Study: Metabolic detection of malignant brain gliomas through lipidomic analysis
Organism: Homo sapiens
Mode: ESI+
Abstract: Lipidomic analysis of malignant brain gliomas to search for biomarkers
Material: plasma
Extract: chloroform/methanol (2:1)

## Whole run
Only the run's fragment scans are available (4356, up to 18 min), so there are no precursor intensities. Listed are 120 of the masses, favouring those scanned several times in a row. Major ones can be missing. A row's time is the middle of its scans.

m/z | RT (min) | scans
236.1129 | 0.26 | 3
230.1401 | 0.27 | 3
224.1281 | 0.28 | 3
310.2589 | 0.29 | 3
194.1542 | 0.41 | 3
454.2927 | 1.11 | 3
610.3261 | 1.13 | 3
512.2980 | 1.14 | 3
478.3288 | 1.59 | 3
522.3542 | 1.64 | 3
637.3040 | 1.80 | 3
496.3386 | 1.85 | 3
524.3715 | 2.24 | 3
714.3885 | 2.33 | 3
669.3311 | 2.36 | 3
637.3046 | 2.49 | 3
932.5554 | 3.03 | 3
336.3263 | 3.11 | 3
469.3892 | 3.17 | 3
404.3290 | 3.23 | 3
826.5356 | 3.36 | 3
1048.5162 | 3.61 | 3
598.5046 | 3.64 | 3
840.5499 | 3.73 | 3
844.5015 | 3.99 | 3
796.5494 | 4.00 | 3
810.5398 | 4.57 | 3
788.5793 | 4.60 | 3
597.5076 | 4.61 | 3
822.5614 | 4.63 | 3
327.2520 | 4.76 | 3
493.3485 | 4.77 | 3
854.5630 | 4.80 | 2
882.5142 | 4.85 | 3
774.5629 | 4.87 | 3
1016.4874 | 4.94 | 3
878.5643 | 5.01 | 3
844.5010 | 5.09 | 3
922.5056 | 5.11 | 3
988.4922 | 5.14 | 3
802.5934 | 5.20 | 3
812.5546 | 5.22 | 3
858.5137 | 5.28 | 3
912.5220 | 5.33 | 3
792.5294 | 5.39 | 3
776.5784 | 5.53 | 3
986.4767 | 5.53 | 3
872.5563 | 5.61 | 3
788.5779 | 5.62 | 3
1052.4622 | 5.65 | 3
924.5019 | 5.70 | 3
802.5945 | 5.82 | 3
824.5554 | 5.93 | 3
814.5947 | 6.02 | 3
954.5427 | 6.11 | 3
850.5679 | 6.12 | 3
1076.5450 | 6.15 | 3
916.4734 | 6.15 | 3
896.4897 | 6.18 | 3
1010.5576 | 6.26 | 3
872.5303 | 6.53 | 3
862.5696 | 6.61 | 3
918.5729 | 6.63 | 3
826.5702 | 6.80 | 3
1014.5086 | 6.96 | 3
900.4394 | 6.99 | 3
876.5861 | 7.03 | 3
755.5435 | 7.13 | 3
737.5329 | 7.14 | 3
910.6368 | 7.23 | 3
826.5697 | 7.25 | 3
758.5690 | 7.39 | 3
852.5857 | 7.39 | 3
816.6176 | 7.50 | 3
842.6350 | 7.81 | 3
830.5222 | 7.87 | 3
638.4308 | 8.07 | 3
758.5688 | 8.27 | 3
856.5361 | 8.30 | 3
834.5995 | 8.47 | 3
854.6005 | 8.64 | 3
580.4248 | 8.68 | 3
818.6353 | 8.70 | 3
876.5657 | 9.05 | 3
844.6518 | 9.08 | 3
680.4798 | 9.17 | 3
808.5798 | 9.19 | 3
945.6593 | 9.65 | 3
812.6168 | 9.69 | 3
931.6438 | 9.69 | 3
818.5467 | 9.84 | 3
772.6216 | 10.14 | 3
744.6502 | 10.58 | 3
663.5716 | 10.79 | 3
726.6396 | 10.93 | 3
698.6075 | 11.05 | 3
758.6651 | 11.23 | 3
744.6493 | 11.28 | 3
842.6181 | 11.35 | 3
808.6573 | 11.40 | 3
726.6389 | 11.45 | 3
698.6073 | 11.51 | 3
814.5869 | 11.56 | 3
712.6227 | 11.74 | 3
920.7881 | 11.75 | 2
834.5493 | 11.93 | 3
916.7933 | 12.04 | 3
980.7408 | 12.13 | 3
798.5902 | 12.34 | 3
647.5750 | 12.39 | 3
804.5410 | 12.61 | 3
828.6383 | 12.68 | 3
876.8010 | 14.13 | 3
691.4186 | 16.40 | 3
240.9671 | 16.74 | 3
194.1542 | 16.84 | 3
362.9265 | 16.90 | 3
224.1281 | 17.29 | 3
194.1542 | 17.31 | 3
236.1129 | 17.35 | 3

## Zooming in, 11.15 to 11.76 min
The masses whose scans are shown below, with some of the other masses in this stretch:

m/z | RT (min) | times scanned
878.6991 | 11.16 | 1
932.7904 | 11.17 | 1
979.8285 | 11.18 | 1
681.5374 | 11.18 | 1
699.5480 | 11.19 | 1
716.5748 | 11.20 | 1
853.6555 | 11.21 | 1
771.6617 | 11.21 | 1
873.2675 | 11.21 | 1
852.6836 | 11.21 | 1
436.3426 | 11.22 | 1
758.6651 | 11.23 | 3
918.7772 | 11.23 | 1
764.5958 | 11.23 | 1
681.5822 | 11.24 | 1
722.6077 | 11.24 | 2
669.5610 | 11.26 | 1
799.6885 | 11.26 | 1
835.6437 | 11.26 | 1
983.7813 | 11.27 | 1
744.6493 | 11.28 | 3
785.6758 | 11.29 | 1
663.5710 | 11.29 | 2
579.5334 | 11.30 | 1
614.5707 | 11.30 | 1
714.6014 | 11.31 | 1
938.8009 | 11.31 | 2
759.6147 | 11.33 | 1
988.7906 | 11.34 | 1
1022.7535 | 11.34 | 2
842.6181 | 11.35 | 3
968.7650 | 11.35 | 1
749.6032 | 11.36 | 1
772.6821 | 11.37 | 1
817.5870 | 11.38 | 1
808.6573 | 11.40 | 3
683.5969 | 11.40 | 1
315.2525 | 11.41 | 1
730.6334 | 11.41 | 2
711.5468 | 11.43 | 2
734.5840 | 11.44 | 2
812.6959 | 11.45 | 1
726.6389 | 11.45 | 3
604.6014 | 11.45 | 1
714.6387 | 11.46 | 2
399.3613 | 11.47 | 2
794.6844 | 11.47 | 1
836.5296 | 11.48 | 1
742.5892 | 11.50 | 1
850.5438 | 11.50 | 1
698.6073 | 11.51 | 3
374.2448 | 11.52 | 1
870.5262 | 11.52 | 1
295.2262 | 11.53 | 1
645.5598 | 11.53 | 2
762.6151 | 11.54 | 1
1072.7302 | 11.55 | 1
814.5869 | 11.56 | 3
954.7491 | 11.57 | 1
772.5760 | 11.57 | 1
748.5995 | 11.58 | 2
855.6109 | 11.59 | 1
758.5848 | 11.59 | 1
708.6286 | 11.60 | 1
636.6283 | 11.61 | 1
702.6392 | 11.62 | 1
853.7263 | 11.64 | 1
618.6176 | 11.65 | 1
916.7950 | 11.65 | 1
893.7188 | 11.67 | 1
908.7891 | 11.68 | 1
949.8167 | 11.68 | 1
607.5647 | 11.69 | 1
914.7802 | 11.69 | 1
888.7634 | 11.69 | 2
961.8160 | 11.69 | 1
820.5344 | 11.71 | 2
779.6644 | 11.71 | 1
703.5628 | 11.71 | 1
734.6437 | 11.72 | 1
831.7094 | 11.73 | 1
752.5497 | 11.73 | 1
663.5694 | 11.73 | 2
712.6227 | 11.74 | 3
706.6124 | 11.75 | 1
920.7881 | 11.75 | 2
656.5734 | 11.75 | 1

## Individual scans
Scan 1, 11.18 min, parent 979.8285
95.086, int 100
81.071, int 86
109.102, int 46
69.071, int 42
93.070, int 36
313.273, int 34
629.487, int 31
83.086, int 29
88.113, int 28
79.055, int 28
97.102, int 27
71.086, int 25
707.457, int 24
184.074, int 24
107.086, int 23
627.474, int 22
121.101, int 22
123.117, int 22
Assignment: Small ions: 109.102 C8H13+, 95.086 C7H11+, 93.070 C7H9+, 81.071 C6H9+, 69.071 C5H9+.

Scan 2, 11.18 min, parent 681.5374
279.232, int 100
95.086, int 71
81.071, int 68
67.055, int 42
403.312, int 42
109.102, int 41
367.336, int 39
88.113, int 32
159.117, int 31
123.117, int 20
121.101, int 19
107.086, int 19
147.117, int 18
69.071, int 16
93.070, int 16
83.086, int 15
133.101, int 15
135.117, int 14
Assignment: Small ions: 109.102 C8H13+, 95.086 C7H11+, 88.113 C5H14N+, 81.071 C6H9+, 67.055 C5H7+.

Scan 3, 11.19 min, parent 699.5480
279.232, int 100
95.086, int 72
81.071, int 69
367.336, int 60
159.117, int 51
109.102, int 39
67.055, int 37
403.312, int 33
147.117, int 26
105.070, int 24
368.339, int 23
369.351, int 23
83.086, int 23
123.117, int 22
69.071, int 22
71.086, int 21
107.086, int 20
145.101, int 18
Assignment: Small ions: 109.102 C8H13+, 105.070 C8H9+, 95.086 C7H11+, 81.071 C6H9+, 67.055 C5H7+. Formula candidates: C39H75N2O8+ 0.09.

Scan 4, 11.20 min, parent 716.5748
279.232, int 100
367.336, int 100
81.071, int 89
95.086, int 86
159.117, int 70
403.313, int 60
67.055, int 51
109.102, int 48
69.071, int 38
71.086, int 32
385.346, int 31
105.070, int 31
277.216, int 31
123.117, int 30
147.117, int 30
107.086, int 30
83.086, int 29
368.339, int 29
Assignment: Small ions: 109.102 C8H13+, 95.086 C7H11+, 81.071 C6H9+, 69.071 C5H9+, 67.055 C5H7+.

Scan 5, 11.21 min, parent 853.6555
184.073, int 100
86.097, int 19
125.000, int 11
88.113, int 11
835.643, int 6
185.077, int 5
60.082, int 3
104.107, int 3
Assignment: Small ions: 88.113 C5H14N+, 86.097 C5H12N+.

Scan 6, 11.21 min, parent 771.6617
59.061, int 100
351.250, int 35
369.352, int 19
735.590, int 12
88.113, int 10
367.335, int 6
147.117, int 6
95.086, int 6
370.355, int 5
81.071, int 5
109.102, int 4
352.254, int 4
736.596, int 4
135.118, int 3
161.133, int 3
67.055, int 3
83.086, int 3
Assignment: Small ions: 95.086 C7H11+, 88.113 C5H14N+, 59.061 C2H7N2+.

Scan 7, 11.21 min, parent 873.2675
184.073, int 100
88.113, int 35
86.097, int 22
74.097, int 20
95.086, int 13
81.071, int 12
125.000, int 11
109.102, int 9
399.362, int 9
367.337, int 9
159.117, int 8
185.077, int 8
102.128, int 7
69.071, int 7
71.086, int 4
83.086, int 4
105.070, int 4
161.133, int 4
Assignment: Small ions: 95.086 C7H11+, 88.113 C5H14N+, 86.097 C5H12N+, 81.071 C6H9+, 74.097 C4H12N+.

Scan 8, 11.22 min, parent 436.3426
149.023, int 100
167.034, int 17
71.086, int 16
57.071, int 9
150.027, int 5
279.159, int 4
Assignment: Likely formula C26H42O4 ([M+NH4]+, ion C26H46NO4+). (p = 0.93).
Structure candidates for C26H42O4 [M+NH4]+, most likely first: Dinonyl phthalate, CCCCCCCCCOC(=O)c1ccccc1C(=O)OCCCCCCCCC (0.11); Octyl decyl phthalate, CCCCCCCCCCOC(=O)c1ccccc1C(=O)OCCCCCCCC (0.05); 1-O-heptyl 2-O-undecyl benzene-1,2-dicarboxylate, CCCCCCCCCCCOC(=O)c1ccccc1C(=O)OCCCCCCC (0.04); bis(2-ethylheptyl) benzene-1,2-dicarboxylate, CCCCCC(CC)COC(=O)c1ccccc1C(=O)OCC(CC)CCCCC (0.03); none of these (0.77)

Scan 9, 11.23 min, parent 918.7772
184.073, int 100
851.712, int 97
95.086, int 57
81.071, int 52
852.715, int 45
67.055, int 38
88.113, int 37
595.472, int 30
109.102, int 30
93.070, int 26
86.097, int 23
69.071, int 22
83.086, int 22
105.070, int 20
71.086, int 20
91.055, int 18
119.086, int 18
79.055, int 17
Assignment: Small ions: 109.102 C8H13+, 95.086 C7H11+, 88.113 C5H14N+, 81.071 C6H9+, 67.055 C5H7+.

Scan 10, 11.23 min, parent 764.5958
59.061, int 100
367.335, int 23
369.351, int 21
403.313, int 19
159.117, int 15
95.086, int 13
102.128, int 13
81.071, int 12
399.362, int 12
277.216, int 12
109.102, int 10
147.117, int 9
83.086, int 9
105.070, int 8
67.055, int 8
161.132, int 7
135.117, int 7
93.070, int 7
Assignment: Small ions: 109.102 C8H13+, 102.128 C6H16N+, 95.086 C7H11+, 81.071 C6H9+, 59.061 C2H7N2+.

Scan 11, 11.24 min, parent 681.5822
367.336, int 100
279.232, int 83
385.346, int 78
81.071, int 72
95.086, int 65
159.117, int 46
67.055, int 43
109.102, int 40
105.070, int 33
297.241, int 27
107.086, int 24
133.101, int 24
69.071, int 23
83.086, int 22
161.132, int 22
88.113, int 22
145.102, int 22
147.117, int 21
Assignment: Best ion formula, uncertain: C41H78NO6+. What was isolated is the M+1 isotope of that ion. (p = 0.57)

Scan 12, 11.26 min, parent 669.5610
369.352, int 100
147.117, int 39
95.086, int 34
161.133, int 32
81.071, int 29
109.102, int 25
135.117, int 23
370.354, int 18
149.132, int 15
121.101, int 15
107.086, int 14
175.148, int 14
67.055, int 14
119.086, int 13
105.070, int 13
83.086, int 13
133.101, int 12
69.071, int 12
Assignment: Small ions: 135.117 C10H15+, 121.101 C9H13+, 109.102 C8H13+, 95.086 C7H11+, 81.071 C6H9+. Formula candidates: C47H73O2+ 0.36.

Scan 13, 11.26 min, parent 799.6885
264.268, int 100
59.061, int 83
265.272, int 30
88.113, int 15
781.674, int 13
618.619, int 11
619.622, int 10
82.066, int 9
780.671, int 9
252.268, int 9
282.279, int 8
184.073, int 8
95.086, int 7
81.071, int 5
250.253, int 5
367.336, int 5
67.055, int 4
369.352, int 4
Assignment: Tentatively the lipid HexCer 41:1;O2 (C47H91NO8, [M+H]+). What was isolated is the M+1 isotope of that ion. (p = 0.68)

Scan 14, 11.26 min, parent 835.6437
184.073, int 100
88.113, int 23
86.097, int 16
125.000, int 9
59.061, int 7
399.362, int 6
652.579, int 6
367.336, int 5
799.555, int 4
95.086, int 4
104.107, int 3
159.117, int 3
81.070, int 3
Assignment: Small ions: 88.113 C5H14N+, 86.097 C5H12N+, 59.061 C2H7N2+.

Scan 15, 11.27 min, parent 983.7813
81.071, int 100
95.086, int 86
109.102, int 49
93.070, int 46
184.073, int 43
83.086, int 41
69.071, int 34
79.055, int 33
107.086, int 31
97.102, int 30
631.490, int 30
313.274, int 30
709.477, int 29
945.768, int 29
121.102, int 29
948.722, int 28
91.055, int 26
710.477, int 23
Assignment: Small ions: 109.102 C8H13+, 95.086 C7H11+, 93.070 C7H9+, 83.086 C6H11+, 81.071 C6H9+.

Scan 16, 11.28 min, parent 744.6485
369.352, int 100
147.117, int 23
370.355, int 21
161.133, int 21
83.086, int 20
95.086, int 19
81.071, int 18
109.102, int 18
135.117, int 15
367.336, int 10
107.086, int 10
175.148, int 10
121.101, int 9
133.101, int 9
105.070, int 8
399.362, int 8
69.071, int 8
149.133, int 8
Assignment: Likely formula C47H82O5 ([M+NH4]+, ion C47H86NO5+). (p = 0.77)

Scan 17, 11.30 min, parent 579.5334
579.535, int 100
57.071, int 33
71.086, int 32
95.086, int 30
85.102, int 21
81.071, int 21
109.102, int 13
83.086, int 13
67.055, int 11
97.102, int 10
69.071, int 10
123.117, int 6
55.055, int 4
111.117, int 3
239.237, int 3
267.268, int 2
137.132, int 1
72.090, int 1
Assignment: The ion is C37H71O4+. (p = 1.00) Class: Glycerolipids.

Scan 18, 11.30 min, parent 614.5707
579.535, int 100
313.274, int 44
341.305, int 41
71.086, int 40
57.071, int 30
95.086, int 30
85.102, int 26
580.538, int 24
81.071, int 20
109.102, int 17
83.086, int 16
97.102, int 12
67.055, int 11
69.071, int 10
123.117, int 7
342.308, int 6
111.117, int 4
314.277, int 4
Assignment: Peaks explained: 579.535 C37H71O4+, 313.274 C19H37O3+. [M+NH4]+ of DG 16:0_18:0, C37H72O5 (rule-based lipid annotation). Branching and the place of the chain on the backbone are not determined.

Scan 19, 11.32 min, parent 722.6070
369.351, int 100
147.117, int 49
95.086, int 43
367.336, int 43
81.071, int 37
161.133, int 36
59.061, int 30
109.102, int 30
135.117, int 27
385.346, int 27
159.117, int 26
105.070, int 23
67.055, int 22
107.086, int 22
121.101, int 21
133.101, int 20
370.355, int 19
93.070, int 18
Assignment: Likely the lipid CE 20:4;O2 (C47H76O4, [M+NH4]+). (p = 0.87)

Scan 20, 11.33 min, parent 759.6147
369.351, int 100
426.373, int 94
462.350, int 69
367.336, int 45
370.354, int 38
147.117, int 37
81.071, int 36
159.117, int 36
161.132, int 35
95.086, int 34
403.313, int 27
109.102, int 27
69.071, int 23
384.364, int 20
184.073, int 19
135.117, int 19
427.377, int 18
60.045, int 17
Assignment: Small ions: 159.117 C12H15+, 109.102 C8H13+, 95.086 C7H11+, 81.071 C6H9+, 69.071 C5H9+.

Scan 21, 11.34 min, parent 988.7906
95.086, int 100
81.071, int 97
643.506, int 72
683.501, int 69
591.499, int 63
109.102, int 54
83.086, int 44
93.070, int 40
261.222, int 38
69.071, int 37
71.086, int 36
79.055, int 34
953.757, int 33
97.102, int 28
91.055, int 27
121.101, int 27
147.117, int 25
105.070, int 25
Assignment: Precursor loses H2O + NH3 to 953.757. Small ions: 109.102 C8H13+, 95.086 C7H11+, 93.070 C7H9+, 83.086 C6H11+, 81.071 C6H9+.

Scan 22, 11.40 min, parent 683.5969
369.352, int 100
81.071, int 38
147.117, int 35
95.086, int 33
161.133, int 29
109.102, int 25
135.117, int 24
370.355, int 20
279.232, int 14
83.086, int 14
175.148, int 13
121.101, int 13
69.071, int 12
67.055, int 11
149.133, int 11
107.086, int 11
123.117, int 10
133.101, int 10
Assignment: Best ion formula, uncertain: C45H79O4+. (p = 0.80)

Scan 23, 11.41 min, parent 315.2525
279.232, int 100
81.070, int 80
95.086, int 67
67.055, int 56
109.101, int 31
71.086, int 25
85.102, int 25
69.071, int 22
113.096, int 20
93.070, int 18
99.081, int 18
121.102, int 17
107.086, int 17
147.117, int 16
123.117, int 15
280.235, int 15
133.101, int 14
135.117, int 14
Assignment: Precursor loses 2 H2O to 279.232. Peaks explained: 279.232 C18H31O2+, 95.086 C7H11+, 81.070 C6H9+, 67.055 C5H7+. Likely formula C18H34O4 ([M+H]+, ion C18H35O4+). (p = 0.93) Class: Fatty Acyls.

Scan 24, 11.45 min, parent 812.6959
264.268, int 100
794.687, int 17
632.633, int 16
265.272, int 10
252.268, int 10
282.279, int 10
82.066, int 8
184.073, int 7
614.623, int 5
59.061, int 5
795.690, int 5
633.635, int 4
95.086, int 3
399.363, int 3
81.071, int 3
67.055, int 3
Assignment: Fragments: 794.687 C48H92NO7+, 632.633 C42H82NO2+, 264.268 C18H34N+. HexCer 18:1;O2/24:0, C48H93NO8, [M+H]+; hexosylceramide by its class-specific fragments.

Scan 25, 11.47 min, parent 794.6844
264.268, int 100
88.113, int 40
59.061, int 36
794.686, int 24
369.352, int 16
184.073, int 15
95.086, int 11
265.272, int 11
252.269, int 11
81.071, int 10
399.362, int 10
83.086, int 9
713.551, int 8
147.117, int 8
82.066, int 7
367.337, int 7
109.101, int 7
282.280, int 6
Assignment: Appears at about the same time as scan 24, and together they fit one molecule, C48H93NO8, as [M+H]+ there and [M+H-H2O]+ here. The ion is then C48H92NO7+.

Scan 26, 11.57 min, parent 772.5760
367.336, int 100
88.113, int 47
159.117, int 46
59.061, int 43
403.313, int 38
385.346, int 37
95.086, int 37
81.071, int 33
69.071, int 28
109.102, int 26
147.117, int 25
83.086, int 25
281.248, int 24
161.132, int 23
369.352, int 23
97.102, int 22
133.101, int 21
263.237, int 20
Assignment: Small ions: 95.086 C7H11+, 88.113 C5H14N+, 81.071 C6H9+, 69.071 C5H9+, 59.061 C2H7N2+.

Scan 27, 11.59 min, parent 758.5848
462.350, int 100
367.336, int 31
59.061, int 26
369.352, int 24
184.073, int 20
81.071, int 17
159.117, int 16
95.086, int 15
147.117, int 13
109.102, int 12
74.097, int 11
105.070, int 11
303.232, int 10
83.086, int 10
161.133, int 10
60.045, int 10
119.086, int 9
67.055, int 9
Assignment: Small ions: 109.102 C8H13+, 95.086 C7H11+, 81.071 C6H9+, 74.097 C4H12N+, 59.061 C2H7N2+.

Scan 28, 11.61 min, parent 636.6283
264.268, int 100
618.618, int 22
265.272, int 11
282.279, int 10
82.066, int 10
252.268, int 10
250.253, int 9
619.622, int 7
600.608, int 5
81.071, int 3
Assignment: The fragments point to ceramide: Cer 18:1;O2/23:0, C41H81NO3, [M+H]+.

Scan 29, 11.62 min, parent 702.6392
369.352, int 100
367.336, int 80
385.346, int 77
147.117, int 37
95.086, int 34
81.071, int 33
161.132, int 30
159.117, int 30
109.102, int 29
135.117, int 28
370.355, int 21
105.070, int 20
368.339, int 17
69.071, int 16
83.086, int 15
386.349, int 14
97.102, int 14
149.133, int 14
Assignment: Likely formula C45H80O4 ([M+NH4]+, ion C45H84NO4+). (p = 0.80).
Structure candidates for C45H80O4 [M+NH4]+, most likely first: CCCCCCCCCCCCCCCCC(O)C(=O)OC1CC(O)CC2=CCC3C4CCC(C(C)CCCC(C)C)C4(C)CCC3C21C (0.07); CCCCCCCCC(O)C(O)CCCCCCCC(=O)OC1CCC2(C)C(=CCC3C2CCC2(C)C(C(C)CCCC(C)C)CCC32)C1 (0.04); CCCCCCCCC=CCCCCCCCC(=O)OC1CCC2(C)C3CCC4(C)C(C(C)CCCC(C)C)CCC4C3CCC2(OO)C1 (in silico) (0.03); none of these (0.86)

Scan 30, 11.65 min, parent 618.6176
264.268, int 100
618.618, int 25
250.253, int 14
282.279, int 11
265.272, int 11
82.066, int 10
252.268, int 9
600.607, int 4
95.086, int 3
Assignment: Appears at about the same time as scan 28, and together they fit one molecule, C41H81NO3, as [M+H]+ there and [M+H-H2O]+ here. So this ion is probably C41H80NO2+.

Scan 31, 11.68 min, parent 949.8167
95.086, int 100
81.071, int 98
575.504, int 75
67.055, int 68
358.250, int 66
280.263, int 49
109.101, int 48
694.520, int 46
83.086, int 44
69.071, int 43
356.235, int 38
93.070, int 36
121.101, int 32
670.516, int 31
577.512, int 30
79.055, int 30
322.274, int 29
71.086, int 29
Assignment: Best ion formula, uncertain: C57H109N2O8+. This ion alone may not settle the call. (p = 0.87)

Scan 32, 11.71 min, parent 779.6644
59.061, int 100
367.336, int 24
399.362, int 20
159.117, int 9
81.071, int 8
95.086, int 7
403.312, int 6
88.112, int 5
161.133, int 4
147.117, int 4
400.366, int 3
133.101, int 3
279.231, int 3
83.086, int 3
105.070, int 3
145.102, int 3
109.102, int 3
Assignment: Best ion formula, uncertain: C50H87N2O4+. This ion alone may not settle the call. (p = 0.66)

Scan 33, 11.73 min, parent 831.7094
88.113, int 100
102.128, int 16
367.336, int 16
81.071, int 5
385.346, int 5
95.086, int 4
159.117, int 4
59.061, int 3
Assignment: Small ions: 102.128 C6H16N+, 88.113 C5H14N+.

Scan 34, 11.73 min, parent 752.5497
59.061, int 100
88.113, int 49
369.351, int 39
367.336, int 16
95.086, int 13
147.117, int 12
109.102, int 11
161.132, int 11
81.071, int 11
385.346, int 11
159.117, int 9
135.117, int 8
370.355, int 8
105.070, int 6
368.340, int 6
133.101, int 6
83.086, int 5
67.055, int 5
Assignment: Small ions: 109.102 C8H13+, 95.086 C7H11+, 88.113 C5H14N+, 81.071 C6H9+, 59.061 C2H7N2+.

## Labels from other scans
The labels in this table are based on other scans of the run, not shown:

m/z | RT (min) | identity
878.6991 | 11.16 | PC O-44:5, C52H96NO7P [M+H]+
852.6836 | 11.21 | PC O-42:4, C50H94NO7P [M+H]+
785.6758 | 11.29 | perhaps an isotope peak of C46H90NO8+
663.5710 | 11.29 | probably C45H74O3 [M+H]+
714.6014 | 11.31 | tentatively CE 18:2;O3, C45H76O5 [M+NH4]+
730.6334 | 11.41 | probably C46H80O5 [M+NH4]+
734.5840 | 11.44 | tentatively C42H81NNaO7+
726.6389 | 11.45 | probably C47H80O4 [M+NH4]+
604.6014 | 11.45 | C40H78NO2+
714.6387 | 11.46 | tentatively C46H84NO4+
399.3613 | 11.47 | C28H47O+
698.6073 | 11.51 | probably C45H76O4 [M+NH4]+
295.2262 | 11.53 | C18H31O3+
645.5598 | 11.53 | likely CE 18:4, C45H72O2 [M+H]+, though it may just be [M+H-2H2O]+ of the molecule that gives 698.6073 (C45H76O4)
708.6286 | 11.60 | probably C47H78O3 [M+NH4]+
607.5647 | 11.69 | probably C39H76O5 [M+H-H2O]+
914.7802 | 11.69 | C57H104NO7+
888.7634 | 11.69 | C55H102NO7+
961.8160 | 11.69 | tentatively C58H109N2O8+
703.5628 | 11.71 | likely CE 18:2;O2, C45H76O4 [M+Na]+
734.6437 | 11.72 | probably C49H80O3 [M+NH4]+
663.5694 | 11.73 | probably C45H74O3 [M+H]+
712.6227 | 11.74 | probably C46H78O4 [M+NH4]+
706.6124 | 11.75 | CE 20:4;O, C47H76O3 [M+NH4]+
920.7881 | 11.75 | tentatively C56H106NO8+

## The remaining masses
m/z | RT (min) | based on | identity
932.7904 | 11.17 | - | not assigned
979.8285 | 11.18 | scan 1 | not assigned
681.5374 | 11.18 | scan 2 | not assigned
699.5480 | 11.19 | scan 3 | not assigned
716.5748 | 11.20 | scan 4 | not assigned
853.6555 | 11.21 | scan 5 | not assigned
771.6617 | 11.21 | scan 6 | not assigned
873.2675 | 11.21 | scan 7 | not assigned
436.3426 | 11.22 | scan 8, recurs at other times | probably C26H42O4 [M+NH4]+ (perhaps background, or a peak's tail)
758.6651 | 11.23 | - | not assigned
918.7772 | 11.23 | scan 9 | not assigned
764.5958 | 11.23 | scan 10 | not assigned
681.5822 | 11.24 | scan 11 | perhaps an isotope peak of C41H78NO6+
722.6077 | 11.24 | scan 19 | likely CE 20:4;O2, C47H76O4 [M+NH4]+
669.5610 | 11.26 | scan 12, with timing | probably [M+H-2H2O]+ of the molecule that gives 722.6077 (likely CE 20:4;O2)
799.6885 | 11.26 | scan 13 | perhaps an isotope peak of C47H92NO8+
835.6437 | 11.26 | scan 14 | not assigned
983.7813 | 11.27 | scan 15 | not assigned
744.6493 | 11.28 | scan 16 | probably C47H82O5 [M+NH4]+
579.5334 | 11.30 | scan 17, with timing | probably [M+H-H2O]+ of the molecule that gives 614.5707 (DG 16:0_18:0)
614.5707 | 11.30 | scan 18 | DG 16:0_18:0, C37H72O5 [M+NH4]+
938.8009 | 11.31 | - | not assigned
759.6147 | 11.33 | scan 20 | not assigned
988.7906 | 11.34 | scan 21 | not assigned
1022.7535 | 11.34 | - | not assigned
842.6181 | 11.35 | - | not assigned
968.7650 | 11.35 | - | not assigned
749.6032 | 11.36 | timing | probably [M+Na]+ of the molecule that gives 744.6493 (C47H82O5)
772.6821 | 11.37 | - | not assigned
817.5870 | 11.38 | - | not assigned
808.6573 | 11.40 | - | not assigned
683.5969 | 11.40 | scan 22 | tentatively C45H79O4+
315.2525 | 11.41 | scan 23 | probably C18H34O4 [M+H]+
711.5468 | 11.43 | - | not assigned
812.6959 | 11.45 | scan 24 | HexCer 18:1;O2/24:0, C48H93NO8 [M+H]+
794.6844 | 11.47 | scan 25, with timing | probably [M+H-H2O]+ of the molecule that gives 812.6959 (HexCer 18:1;O2/24:0)
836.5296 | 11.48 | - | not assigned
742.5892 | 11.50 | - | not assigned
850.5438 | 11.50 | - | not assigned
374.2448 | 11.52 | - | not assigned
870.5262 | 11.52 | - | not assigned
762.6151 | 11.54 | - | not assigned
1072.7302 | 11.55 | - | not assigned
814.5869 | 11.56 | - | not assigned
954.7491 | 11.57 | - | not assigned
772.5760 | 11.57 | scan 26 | not assigned
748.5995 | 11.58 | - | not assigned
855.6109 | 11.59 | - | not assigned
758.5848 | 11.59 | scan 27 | not assigned
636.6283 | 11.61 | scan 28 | Cer 18:1;O2/23:0, C41H81NO3 [M+H]+
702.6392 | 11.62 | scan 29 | probably C45H80O4 [M+NH4]+
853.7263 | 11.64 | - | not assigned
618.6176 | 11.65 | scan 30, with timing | probably [M+H-H2O]+ of the molecule that gives 636.6283 (Cer 18:1;O2/23:0)
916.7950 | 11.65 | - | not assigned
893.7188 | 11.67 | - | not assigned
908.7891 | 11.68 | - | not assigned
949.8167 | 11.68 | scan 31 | tentatively C57H109N2O8+
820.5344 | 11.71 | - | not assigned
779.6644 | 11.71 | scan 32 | tentatively C50H87N2O4+
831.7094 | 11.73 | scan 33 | not assigned
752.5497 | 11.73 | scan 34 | not assigned
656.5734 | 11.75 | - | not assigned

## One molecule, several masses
- At 11.24 min, 2 masses probably come from one molecule, likely CE 20:4;O2 (C47H76O4): 722.6077 [M+NH4]+ and 669.5610 [M+H-2H2O]+.
- At 11.28 min, 2 masses probably come from one molecule, C47H82O5: 744.6493 [M+NH4]+ and 749.6032 [M+Na]+.
- At 11.30 min, 2 masses probably come from one molecule, DG 16:0_18:0 (C37H72O5): 614.5707 [M+NH4]+ and 579.5334 [M+H-H2O]+.
- At 11.45 min, 2 masses probably come from one molecule, HexCer 18:1;O2/24:0 (C48H93NO8): 812.6959 [M+H]+ and 794.6844 [M+H-H2O]+.
- At 11.61 min, 2 masses probably come from one molecule, Cer 18:1;O2/23:0 (C41H81NO3): 636.6283 [M+H]+ and 618.6176 [M+H-H2O]+.